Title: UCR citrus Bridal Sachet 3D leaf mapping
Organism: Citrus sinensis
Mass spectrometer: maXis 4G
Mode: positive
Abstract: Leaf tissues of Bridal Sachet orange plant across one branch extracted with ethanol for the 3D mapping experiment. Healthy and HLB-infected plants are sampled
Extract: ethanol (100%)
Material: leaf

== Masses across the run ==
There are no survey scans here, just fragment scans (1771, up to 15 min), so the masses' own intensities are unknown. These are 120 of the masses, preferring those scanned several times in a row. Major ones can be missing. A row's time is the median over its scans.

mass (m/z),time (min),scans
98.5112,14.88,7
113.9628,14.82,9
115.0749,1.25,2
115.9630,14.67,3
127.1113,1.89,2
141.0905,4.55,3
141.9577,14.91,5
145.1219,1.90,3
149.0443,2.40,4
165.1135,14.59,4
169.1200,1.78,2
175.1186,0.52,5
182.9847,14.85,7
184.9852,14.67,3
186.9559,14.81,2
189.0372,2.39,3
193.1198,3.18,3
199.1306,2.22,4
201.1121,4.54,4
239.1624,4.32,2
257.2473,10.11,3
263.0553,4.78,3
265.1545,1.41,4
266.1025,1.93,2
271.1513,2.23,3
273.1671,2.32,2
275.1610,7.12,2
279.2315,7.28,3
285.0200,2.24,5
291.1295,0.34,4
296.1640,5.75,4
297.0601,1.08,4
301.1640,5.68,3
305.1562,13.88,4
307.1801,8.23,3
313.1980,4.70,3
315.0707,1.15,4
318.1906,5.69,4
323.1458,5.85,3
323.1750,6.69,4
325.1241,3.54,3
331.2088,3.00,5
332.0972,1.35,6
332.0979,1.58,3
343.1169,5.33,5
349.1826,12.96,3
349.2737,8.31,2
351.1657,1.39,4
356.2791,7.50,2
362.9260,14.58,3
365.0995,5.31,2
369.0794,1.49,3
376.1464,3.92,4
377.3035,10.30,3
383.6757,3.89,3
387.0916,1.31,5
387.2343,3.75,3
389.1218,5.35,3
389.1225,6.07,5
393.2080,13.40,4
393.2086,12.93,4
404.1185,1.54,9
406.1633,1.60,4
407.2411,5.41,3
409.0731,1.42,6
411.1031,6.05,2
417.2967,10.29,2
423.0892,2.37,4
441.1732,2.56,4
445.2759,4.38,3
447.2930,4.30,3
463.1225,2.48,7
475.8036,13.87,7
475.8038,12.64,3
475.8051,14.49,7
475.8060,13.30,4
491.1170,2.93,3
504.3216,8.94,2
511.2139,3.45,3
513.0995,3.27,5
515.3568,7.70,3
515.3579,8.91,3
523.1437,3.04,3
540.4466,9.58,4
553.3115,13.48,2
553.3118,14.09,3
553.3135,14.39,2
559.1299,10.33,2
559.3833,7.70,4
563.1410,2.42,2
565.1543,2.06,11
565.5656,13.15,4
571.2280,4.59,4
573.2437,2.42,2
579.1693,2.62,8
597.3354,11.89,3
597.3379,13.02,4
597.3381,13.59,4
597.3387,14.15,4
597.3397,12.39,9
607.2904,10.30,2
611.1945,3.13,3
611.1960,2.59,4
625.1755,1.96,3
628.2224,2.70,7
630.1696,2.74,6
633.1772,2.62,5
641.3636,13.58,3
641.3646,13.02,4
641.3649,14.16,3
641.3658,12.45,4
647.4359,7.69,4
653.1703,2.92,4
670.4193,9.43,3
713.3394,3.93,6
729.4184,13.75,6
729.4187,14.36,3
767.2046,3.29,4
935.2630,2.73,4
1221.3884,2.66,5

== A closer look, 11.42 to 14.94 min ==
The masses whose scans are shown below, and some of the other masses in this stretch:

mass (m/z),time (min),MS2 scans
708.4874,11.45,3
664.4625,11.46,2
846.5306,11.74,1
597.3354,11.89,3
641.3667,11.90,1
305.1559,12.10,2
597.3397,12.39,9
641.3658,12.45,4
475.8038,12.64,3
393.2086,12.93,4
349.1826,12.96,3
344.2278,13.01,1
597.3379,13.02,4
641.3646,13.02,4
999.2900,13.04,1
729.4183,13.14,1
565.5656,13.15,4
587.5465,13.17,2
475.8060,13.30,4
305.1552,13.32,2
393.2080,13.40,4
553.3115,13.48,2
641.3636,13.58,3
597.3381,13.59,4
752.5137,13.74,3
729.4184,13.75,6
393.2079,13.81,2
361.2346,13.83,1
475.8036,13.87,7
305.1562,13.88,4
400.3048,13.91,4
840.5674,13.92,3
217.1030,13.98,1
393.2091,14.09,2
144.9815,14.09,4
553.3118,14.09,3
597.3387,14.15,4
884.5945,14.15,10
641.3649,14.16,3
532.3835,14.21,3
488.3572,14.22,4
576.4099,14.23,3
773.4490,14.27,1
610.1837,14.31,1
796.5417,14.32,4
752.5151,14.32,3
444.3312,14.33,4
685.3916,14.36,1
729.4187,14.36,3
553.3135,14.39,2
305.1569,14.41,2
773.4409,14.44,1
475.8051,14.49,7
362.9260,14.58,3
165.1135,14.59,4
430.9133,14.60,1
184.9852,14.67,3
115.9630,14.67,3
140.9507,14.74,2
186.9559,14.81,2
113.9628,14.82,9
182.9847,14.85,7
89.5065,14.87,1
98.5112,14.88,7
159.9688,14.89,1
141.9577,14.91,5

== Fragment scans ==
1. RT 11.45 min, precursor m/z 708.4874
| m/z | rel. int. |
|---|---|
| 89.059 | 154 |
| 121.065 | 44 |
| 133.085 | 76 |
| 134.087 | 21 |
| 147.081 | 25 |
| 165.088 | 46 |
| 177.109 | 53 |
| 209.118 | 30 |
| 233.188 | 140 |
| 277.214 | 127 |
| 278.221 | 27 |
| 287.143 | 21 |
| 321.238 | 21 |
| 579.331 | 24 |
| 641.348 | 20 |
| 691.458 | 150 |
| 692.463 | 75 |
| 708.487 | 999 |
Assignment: C36H70NO12+; most likely C36H66O12 as [M+NH4]+. No structure assigned. Estimated probability 0.95.
Peak assignments: 708.487 = C36H70NO12+ precursor | 691.458 = C36H67O12+ loss of NH3 | 579.331 = C28H51O12+ | 287.143 = C21H19O+ | 277.214 = C18H29O2+ | 233.188 = C16H25O+ | 147.081 = C10H11O+ | 133.085 = C6H13O3+ | 121.065 = C8H9O+ | 89.059 = C4H9O2+
Structure candidates for C36H66O12 [M+NH4]+, most likely first: Octoxynol-11, CC(C)(C)CC(C)(C)c1ccc(OCCOCCOCCOCCOCCOCCOCCOCCOCCOCCOCCO)cc1, p=17% | CCCCCCCCc1ccc(OCCOCCOCCOCCOCCOCCOCCOCCOCCOCCOCCO)cc1, p=17% | not listed, p=66%

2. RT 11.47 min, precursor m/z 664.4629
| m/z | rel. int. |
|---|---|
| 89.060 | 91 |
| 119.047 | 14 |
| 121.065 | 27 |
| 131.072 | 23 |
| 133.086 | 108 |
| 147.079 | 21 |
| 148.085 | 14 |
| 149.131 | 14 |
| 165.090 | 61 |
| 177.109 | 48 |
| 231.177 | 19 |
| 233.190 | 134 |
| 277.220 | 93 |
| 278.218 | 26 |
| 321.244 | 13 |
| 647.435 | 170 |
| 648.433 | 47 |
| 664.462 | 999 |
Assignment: Ion formula C34H66NO11+; adduct and structure open. Estimated probability 0.99. Likely class: Benzene and substituted derivatives.
Peak assignments: 664.462 = C34H66NO11+ precursor | 648.433 = C33H62NO11+ loss of CH4 | 647.435 = C34H63O11+ loss of NH3 | 233.190 = C16H25O+ | 165.090 = C10H13O2+ | 149.131 = C11H17+ | 147.079 = C10H11O+ | 133.086 = C6H13O3+ | 121.065 = C8H9O+ | 89.060 = C4H9O2+

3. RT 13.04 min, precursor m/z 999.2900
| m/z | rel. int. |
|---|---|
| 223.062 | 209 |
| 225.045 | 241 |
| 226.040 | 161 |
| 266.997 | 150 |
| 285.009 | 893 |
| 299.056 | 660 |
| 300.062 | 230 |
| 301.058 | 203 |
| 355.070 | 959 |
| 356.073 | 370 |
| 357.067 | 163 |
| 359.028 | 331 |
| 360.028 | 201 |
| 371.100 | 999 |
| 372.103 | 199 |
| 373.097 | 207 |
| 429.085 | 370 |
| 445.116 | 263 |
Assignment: Likely siloxane background ion. Estimated probability 0.95.

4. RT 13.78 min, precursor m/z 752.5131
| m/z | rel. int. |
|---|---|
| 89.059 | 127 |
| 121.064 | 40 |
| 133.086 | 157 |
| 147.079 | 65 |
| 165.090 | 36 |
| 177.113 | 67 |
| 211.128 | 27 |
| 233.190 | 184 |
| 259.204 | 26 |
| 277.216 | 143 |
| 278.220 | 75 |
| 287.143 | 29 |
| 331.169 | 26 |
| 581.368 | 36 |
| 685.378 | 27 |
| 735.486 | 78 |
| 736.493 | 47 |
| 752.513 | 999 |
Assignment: [M+NH4]+ of C38H70O13; a weak lead is CC(C)(C)CC(C)(C)c1ccc(OCCOCCOCCOCCOCCOCCOCCOCCOCCOCCOCCOCCO)cc1 or something close to it. Estimated probability 0.52.
Peak assignments: 752.513 = C38H74NO13+ precursor | 735.486 = C38H71O13+ loss of NH3 | 331.169 = C23H23O2+ | 287.143 = C21H19O+ | 277.216 = C18H29O2+ | 259.204 = C18H27O+ | 233.190 = C16H25O+ | 177.113 = C8H17O4+ | 165.090 = C10H13O2+ | 147.079 = C10H11O+ | 133.086 = C6H13O3+ | 121.064 = C8H9O+ | 89.059 = C4H9O2+
Structure candidates for C38H70O13 [M+NH4]+, most likely first: CC(C)(C)CC(C)(C)c1ccc(OCCOCCOCCOCCOCCOCCOCCOCCOCCOCCOCCOCCO)cc1, p=46% | CCCCCCCCc1ccc(OCCOCCOCCOCCOCCOCCOCCOCCOCCOCCOCCOCCO)cc1, p=12% | not listed, p=42%

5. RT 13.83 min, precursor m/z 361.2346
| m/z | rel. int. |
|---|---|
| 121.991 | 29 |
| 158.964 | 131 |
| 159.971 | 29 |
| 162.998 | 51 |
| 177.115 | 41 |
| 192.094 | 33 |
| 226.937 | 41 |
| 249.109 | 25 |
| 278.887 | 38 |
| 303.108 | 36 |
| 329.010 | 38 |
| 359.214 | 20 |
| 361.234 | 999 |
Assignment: Tentative composition C20H34NaO4+. A better scan would help confirm this.

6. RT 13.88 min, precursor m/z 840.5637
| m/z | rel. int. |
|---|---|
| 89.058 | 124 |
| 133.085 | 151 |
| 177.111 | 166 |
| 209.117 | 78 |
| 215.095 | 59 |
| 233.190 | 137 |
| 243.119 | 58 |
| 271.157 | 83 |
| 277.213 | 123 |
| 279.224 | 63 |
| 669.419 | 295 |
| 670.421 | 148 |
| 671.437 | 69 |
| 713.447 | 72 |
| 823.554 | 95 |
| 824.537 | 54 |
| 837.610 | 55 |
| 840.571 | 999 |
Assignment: Ion formula C42H82NO15+; adduct and structure open. A better scan would help confirm this. Estimated probability 0.91.
Peak assignments: 840.571 = C42H82NO15+ precursor | 824.537 = C41H78NO15+ loss of CH4 | 277.213 = C18H29O2+ | 233.190 = C16H25O+ | 209.117 = C12H17O3+ | 177.111 = C8H17O4+ | 133.085 = C6H13O3+ | 89.058 = C4H9O2+

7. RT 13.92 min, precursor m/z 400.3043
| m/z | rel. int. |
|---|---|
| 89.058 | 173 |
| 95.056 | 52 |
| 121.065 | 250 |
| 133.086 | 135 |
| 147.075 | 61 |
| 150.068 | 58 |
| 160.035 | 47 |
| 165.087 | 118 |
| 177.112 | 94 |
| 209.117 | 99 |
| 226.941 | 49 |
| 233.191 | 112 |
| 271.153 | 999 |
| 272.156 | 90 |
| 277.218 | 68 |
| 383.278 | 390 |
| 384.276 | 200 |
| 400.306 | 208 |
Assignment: Tentatively Triton X-45(n=4), CC(C)(C)CC(C)(C)c1ccc(OCCOCCOCCOCCO)cc1 (C22H38O5, [M+NH4]+). Estimated probability 0.66. Likely class: Benzene and substituted derivatives.
Peak assignments: 400.306 = C22H42NO5+ precursor | 384.276 = C21H38NO5+ loss of CH4 | 383.278 = C22H39O5+ loss of NH3 | 271.153 = C14H23O5+ | 209.117 = C12H17O3+ | 121.065 = C8H9O+
Structure candidates for C22H38O5 [M+NH4]+, most likely first: Triton X-45(n=4), CC(C)(C)CC(C)(C)c1ccc(OCCOCCOCCOCCO)cc1, p=66% | CCCCCC(C)(C)c1ccc(OCCOCCOCCOCCO)cc1, p=3% | not listed, p=31%

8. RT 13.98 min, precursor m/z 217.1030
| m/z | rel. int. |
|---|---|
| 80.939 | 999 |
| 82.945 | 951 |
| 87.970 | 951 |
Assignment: Likely inorganic or metal-containing ion. A better scan would help confirm this. Estimated probability 0.77.

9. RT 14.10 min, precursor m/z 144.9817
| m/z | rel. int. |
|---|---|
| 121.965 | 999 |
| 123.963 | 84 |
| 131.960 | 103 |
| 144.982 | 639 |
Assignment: Likely inorganic or metal-containing ion. Estimated probability 0.80.

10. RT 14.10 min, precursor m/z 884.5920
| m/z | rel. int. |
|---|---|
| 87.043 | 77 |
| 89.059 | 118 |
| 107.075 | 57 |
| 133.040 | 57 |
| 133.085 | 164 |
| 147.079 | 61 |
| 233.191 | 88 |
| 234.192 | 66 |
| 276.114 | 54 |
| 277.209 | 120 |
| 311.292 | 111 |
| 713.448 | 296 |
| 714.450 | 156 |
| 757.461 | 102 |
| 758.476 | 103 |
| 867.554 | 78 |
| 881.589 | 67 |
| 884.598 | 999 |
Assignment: Fragments with one fitting formula: 89.059 C4H9O2+, 87.043 C4H7O2+. Often a marker: 89.059 (polyethylene glycol unit); isomers are possible.

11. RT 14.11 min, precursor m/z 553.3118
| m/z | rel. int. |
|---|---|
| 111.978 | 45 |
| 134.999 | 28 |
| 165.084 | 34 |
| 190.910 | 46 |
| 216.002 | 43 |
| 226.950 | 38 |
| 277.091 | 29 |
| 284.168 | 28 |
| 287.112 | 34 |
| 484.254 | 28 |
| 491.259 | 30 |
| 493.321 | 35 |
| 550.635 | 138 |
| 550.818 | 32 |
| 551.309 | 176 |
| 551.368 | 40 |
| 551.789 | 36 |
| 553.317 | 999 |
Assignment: Tentative composition C28H50KO8+. Another ion of the same compound would help confirm this.

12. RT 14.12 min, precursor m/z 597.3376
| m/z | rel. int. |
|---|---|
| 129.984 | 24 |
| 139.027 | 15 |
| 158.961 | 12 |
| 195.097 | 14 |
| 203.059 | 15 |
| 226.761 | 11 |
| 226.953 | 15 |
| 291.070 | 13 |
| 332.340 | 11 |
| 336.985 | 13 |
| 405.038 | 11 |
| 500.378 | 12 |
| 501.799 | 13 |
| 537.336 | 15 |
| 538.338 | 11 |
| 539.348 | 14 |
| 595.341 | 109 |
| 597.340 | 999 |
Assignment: Ion formula C30H54KO9+; adduct and structure open. Another ion of the same compound would help confirm this.

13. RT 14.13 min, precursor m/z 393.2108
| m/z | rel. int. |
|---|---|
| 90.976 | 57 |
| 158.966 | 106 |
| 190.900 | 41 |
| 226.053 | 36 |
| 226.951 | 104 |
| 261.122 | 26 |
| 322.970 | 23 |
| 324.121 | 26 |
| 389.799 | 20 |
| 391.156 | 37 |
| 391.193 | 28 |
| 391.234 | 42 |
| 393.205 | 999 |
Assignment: Tentative composition C16H34NaO9+. Another ion of the same compound would help confirm this.

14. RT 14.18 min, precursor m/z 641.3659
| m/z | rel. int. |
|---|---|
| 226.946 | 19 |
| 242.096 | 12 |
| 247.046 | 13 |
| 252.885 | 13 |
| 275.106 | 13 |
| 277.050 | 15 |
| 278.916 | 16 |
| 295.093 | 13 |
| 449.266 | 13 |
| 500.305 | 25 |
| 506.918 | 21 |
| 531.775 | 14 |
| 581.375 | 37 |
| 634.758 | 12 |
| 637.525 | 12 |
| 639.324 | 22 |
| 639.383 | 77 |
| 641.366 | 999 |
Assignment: Ion formula C32H58KO10+; adduct and structure open. Another ion of the same compound would help confirm this.

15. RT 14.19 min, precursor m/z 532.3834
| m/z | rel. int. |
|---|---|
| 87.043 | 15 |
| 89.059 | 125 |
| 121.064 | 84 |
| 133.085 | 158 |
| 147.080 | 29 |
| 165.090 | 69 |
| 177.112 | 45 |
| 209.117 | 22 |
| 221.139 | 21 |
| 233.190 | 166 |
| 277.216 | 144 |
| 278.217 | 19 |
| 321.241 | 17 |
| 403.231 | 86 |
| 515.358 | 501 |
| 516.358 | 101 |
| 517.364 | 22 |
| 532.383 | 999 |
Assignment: [M+NH4]+ of C28H50O8, probably CC(C)(C)CC(C)(C)c1ccc(OCCOCCOCCOCCOCCOCCOCCO)cc1. Estimated probability 0.76. Likely class: Benzene and substituted derivatives.
Peak assignments: 532.383 = C28H54NO8+ precursor | 515.358 = C28H51O8+ loss of NH3 | 403.231 = C20H35O8+ from *c1ccc(OCCOCCOCCOCCOCCOCCOCCO)cc1 | 277.216 = C18H29O2+ from *CCOCCOc1ccc(C(C)(C)CC(C)(C)C)cc1 | 233.190 = C16H25O+ from *CCOc1ccc(C(C)(C)CC(C)(C)C)cc1 | 209.117 = C12H17O3+ | 165.090 = C10H13O2+ | 147.080 = C10H11O+ | 121.064 = C8H9O+
Structure candidates for C28H50O8 [M+NH4]+, most likely first: CC(C)(C)CC(C)(C)c1ccc(OCCOCCOCCOCCOCCOCCOCCO)cc1, p=76% | CCCCCC(C)(C)c1ccc(OCCOCCOCCOCCOCCOCCOCCO)cc1, p=4% | not listed, p=20%

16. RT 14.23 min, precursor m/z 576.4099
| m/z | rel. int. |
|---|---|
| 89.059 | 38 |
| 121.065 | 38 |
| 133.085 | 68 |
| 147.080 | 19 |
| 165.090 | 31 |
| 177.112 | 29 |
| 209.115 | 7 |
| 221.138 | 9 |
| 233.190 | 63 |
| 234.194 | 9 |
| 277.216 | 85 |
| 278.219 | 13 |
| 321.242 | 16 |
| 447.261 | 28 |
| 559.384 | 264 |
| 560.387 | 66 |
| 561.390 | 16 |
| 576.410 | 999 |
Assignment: [M+NH4]+ of C30H54O9, probably Anapoe-X-114, CC(C)(C)CC(C)(C)c1ccc(OCCOCCOCCOCCOCCOCCOCCOCCO)cc1. Estimated probability 0.75.
Peak assignments: 576.410 = C30H58NO9+ precursor | 559.384 = C30H55O9+ loss of NH3 | 447.261 = C22H39O9+ from *c1ccc(OCCOCCOCCOCCOCCOCCOCCOCCO)cc1 | 277.216 = C18H29O2+ from *CCOCCOc1ccc(C(C)(C)CC(C)(C)C)cc1 | 233.190 = C16H25O+ from *CCOc1ccc(C(C)(C)CC(C)(C)C)cc1 | 177.112 = C8H17O4+ from *CCOCCOCCOCCO | 165.090 = C10H13O2+ | 147.080 = C10H11O+ | 133.085 = C6H13O3+ from *CCOCCOCCO | 121.065 = C8H9O+ | 89.059 = C4H9O2+ from *CCOCCO
Structure candidates for C30H54O9 [M+NH4]+, most likely first: Anapoe-X-114, CC(C)(C)CC(C)(C)c1ccc(OCCOCCOCCOCCOCCOCCOCCOCCO)cc1, p=75% | CCCCCCCCc1ccc(OCCOCCOCCOCCOCCOCCOCCOCCO)cc1, p=4% | not listed, p=21%

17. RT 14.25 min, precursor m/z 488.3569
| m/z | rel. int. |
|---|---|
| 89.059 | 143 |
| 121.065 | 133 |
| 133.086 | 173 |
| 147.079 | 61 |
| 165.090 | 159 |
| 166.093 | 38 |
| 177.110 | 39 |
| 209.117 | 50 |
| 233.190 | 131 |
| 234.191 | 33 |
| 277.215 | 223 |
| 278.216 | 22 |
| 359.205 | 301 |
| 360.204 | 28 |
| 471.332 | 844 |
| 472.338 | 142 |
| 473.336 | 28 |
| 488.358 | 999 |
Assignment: [M+NH4]+ of C26H46O7, probably CC(C)(C)CC(C)(C)c1ccc(OCCOCCOCCOCCOCCOCCO)cc1. Estimated probability 0.76.
Peak assignments: 488.358 = C26H50NO7+ precursor | 471.332 = C26H47O7+ loss of NH3 | 359.205 = C18H31O7+ from *c1ccc(OCCOCCOCCOCCOCCOCCO)cc1 | 233.190 = C16H25O+ from *CCOc1ccc(C(C)(C)CC(C)(C)C)cc1 | 209.117 = C12H17O3+ | 165.090 = C10H13O2+ | 147.079 = C10H11O+ | 121.065 = C8H9O+
Structure candidates for C26H46O7 [M+NH4]+, most likely first: CC(C)(C)CC(C)(C)c1ccc(OCCOCCOCCOCCOCCOCCO)cc1, p=76% | not listed, p=24%

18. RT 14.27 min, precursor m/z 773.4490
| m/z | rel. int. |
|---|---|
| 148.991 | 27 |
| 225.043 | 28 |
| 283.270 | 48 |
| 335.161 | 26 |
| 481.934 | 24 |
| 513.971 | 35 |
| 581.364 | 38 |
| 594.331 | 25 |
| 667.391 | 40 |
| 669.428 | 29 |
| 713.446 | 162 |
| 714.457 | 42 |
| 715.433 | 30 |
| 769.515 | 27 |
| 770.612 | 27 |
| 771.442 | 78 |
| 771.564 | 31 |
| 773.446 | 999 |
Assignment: Tentative composition C41H66NaO12+. A better scan would help confirm this.

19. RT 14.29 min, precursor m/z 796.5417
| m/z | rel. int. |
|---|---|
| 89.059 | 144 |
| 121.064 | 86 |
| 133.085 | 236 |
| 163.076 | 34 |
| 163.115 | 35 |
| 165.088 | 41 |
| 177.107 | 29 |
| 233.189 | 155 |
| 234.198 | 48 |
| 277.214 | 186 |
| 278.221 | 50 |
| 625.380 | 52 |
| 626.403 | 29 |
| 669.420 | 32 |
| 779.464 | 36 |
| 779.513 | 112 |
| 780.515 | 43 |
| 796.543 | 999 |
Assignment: [M+NH4]+ of C40H74O14; a weak lead is Triton X-100.13, CC(C)(C)CC(C)(C)c1ccc(OCCOCCOCCOCCOCCOCCOCCOCCOCCOCCOCCOCCOCCO)cc1 or something close to it. Estimated probability 0.51.
Peak assignments: 779.513 = C40H75O14+ loss of NH3 | 626.403 = C30H60NO12+ | 625.380 = C30H57O13+ | 277.214 = C18H29O2+ | 233.189 = C16H25O+ | 133.085 = C6H13O3+ | 121.064 = C8H9O+ | 89.059 = C4H9O2+
Structure candidates for C40H74O14 [M+NH4]+, most likely first: Triton X-100.13, CC(C)(C)CC(C)(C)c1ccc(OCCOCCOCCOCCOCCOCCOCCOCCOCCOCCOCCOCCOCCO)cc1, p=48% | CCCCCCCCc1ccc(OCCOCCOCCOCCOCCOCCOCCOCCOCCOCCOCCOCCOCCO)cc1, p=11% | not listed, p=41%

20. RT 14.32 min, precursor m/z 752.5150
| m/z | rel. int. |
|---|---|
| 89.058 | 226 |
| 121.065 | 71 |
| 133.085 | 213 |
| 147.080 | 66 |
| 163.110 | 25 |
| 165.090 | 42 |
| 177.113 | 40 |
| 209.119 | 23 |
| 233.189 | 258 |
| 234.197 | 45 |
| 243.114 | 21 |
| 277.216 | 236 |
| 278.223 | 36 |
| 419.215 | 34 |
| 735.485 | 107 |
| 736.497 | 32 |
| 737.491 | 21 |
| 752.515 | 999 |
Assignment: [M+NH4]+ of C38H70O13; a weak lead is CC(C)(C)CC(C)(C)c1ccc(OCCOCCOCCOCCOCCOCCOCCOCCOCCOCCOCCOCCO)cc1 or something close to it. Estimated probability 0.52.
Peak assignments: 735.485 = C38H71O13+ loss of NH3 | 277.216 = C18H29O2+ | 243.114 = C19H15+ | 233.189 = C16H25O+ | 165.090 = C10H13O2+ | 163.110 = C11H15O+ | 147.080 = C10H11O+ | 133.085 = C6H13O3+ | 121.065 = C8H9O+ | 89.058 = C4H9O2+
Structure candidates for C38H70O13 [M+NH4]+, most likely first: CC(C)(C)CC(C)(C)c1ccc(OCCOCCOCCOCCOCCOCCOCCOCCOCCOCCOCCOCCO)cc1, p=47% | CCCCCCCCc1ccc(OCCOCCOCCOCCOCCOCCOCCOCCOCCOCCOCCOCCO)cc1, p=12% | not listed, p=41%

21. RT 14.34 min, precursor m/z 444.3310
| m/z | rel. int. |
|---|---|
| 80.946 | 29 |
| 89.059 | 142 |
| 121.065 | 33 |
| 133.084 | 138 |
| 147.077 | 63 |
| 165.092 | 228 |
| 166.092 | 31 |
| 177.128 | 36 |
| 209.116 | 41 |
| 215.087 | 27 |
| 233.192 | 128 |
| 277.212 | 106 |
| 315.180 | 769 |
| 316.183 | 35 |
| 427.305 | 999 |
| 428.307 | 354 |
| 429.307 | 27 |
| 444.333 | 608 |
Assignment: [M+NH4]+ of C24H42O6, probably CC(C)(C)CC(C)(C)c1ccc(OCCOCCOCCOCCOCCO)cc1. Estimated probability 0.74. Likely class: Benzene and substituted derivatives.
Peak assignments: 444.333 = C24H46NO6+ precursor | 427.305 = C24H43O6+ loss of NH3 | 315.180 = C16H27O6+ from *c1ccc(OCCOCCOCCOCCOCCO)cc1 | 209.116 = C12H17O3+ | 165.092 = C10H13O2+
Structure candidates for C24H42O6 [M+NH4]+, most likely first: CC(C)(C)CC(C)(C)c1ccc(OCCOCCOCCOCCOCCO)cc1, p=74% | CCCCCC(C)(C)c1ccc(OCCOCCOCCOCCOCCO)cc1, p=5% | not listed, p=21%

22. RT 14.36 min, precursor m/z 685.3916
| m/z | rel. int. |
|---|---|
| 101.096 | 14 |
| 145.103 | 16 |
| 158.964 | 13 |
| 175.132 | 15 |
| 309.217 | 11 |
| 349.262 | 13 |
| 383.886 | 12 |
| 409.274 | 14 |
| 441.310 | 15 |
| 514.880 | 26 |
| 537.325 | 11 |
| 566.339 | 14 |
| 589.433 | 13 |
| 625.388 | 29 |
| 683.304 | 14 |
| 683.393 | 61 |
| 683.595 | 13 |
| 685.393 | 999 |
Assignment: Ion formula C34H62KO11+; adduct and structure open. Another ion of the same compound would help confirm this.

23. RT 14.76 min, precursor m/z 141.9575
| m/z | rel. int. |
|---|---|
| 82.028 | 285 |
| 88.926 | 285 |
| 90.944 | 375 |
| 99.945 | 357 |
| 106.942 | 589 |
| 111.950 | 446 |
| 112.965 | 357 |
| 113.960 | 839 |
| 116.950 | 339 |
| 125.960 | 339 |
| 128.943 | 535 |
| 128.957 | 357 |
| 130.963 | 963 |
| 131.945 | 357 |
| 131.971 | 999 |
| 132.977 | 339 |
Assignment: Likely inorganic or metal-containing ion. A better scan would help confirm this. Estimated probability 0.78.

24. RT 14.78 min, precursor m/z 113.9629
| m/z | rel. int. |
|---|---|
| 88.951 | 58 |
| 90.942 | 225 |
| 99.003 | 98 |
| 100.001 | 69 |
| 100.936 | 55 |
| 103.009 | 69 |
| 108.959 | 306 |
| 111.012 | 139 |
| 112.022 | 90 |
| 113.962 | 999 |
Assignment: Probably not a sample metabolite as such: iron adduct ion, FeC2H4NO+. A better scan would help confirm this. Estimated probability 0.94.

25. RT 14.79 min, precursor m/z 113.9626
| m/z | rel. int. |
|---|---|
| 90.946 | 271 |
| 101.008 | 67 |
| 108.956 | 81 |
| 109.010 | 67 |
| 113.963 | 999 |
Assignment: Likely inorganic or metal-containing ion. Estimated probability 0.80.

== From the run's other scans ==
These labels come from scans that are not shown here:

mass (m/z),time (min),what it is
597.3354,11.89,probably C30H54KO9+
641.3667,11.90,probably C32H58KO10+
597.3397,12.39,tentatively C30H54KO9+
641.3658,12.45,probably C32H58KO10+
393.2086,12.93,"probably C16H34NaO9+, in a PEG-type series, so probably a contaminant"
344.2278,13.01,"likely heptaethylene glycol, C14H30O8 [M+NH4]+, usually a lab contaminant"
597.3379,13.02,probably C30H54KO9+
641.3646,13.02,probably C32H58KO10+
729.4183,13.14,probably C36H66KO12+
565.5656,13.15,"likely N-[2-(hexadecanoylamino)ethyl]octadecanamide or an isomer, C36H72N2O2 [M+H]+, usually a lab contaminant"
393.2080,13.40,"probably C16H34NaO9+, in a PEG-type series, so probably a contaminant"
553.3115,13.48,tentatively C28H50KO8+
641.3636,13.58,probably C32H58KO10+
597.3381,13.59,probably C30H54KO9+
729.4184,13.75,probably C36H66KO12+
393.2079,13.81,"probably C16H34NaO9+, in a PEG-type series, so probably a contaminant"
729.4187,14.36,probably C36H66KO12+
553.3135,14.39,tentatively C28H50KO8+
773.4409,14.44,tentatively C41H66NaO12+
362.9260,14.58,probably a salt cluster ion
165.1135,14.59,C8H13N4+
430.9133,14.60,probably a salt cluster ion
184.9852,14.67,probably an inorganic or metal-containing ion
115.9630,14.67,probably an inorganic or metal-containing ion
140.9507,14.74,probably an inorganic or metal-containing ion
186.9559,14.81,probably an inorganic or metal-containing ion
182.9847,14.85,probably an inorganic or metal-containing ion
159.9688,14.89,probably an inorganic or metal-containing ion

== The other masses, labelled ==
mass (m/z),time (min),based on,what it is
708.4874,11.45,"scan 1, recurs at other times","probably C36H66O12 [M+NH4]+ (perhaps background, or a peak's tail)"
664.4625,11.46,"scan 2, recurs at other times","C34H66NO11+ (perhaps background, or a peak's tail)"
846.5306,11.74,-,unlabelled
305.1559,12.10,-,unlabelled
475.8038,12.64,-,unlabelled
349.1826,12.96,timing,"probably [M+Na]+ of the molecule that gives 344.2278 (likely heptaethylene glycol), usually a lab contaminant"
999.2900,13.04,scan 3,probably a siloxane background ion
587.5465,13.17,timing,"probably [M+Na]+ of the molecule that gives 565.5656 (likely N-[2-(hexadecanoylamino)ethyl]octadecanamide or an isomer), usually a lab contaminant"
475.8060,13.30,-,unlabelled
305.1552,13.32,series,"probably an ethoxylated polymer, one of a series with steps of C2H4O"
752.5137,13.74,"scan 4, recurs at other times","tentatively CC(C)(C)CC(C)(C)c1ccc(OCCOCCOCCOCCOCCOCCOCCOCCOCCOCCOCCOCCO)cc1 or an isomer, C38H70O13 [M+NH4]+, usually a lab contaminant (perhaps background, or a peak's tail)"
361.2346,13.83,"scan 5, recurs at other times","tentatively C20H34NaO4+ (perhaps background, or a peak's tail)"
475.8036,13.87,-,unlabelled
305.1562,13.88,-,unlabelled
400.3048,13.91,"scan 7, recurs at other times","tentatively Triton X-45(n=4), C22H38O5 [M+NH4]+, usually a lab contaminant (perhaps background, or a peak's tail)"
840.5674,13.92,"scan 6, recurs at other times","probably C42H82NO15+ (perhaps background, or a peak's tail)"
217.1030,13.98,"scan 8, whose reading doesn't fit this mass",unlabelled
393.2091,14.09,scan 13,tentatively C16H34NaO9+
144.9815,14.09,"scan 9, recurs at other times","probably an inorganic or metal-containing ion (perhaps background, or a peak's tail)"
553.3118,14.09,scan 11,tentatively C28H50KO8+
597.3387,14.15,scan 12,probably C30H54KO9+
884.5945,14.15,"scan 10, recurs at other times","unlabelled (perhaps background, or a peak's tail)"
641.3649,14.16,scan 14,probably C32H58KO10+
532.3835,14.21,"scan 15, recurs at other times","likely CC(C)(C)CC(C)(C)c1ccc(OCCOCCOCCOCCOCCOCCOCCO)cc1, C28H50O8 [M+NH4]+, usually a lab contaminant (perhaps background, or a peak's tail)"
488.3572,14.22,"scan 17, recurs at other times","likely CC(C)(C)CC(C)(C)c1ccc(OCCOCCOCCOCCOCCOCCO)cc1, C26H46O7 [M+NH4]+, usually a lab contaminant (perhaps background, or a peak's tail)"
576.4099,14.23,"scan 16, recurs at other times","likely Anapoe-X-114, C30H54O9 [M+NH4]+, usually a lab contaminant (perhaps background, or a peak's tail)"
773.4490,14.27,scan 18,tentatively C41H66NaO12+
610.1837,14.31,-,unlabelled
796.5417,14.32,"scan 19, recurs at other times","tentatively Triton X-100.13 or an isomer, C40H74O14 [M+NH4]+, usually a lab contaminant (perhaps background, or a peak's tail)"
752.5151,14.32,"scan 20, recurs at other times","tentatively CC(C)(C)CC(C)(C)c1ccc(OCCOCCOCCOCCOCCOCCOCCOCCOCCOCCOCCOCCO)cc1 or an isomer, C38H70O13 [M+NH4]+, usually a lab contaminant (perhaps background, or a peak's tail)"
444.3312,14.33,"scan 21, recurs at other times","likely CC(C)(C)CC(C)(C)c1ccc(OCCOCCOCCOCCOCCO)cc1, C24H42O6 [M+NH4]+, usually a lab contaminant (perhaps background, or a peak's tail)"
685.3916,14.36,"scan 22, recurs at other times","probably C34H62KO11+ (perhaps background, or a peak's tail)"
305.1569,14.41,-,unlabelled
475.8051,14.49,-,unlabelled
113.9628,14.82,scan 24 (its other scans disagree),probably an iron adduct ion
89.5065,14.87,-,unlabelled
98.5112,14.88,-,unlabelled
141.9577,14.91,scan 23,probably an inorganic or metal-containing ion

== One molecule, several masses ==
- At 13.01 min, 2 masses probably come from one molecule, likely heptaethylene glycol (C14H30O8), usually a lab contaminant: 344.2278 [M+NH4]+ and 349.1826 [M+Na]+.
- At 13.15 min, 2 masses probably come from one molecule, likely N-[2-(hexadecanoylamino)ethyl]octadecanamide or an isomer (C36H72N2O2), usually a lab contaminant: 565.5656 [M+H]+ and 587.5465 [M+Na]+.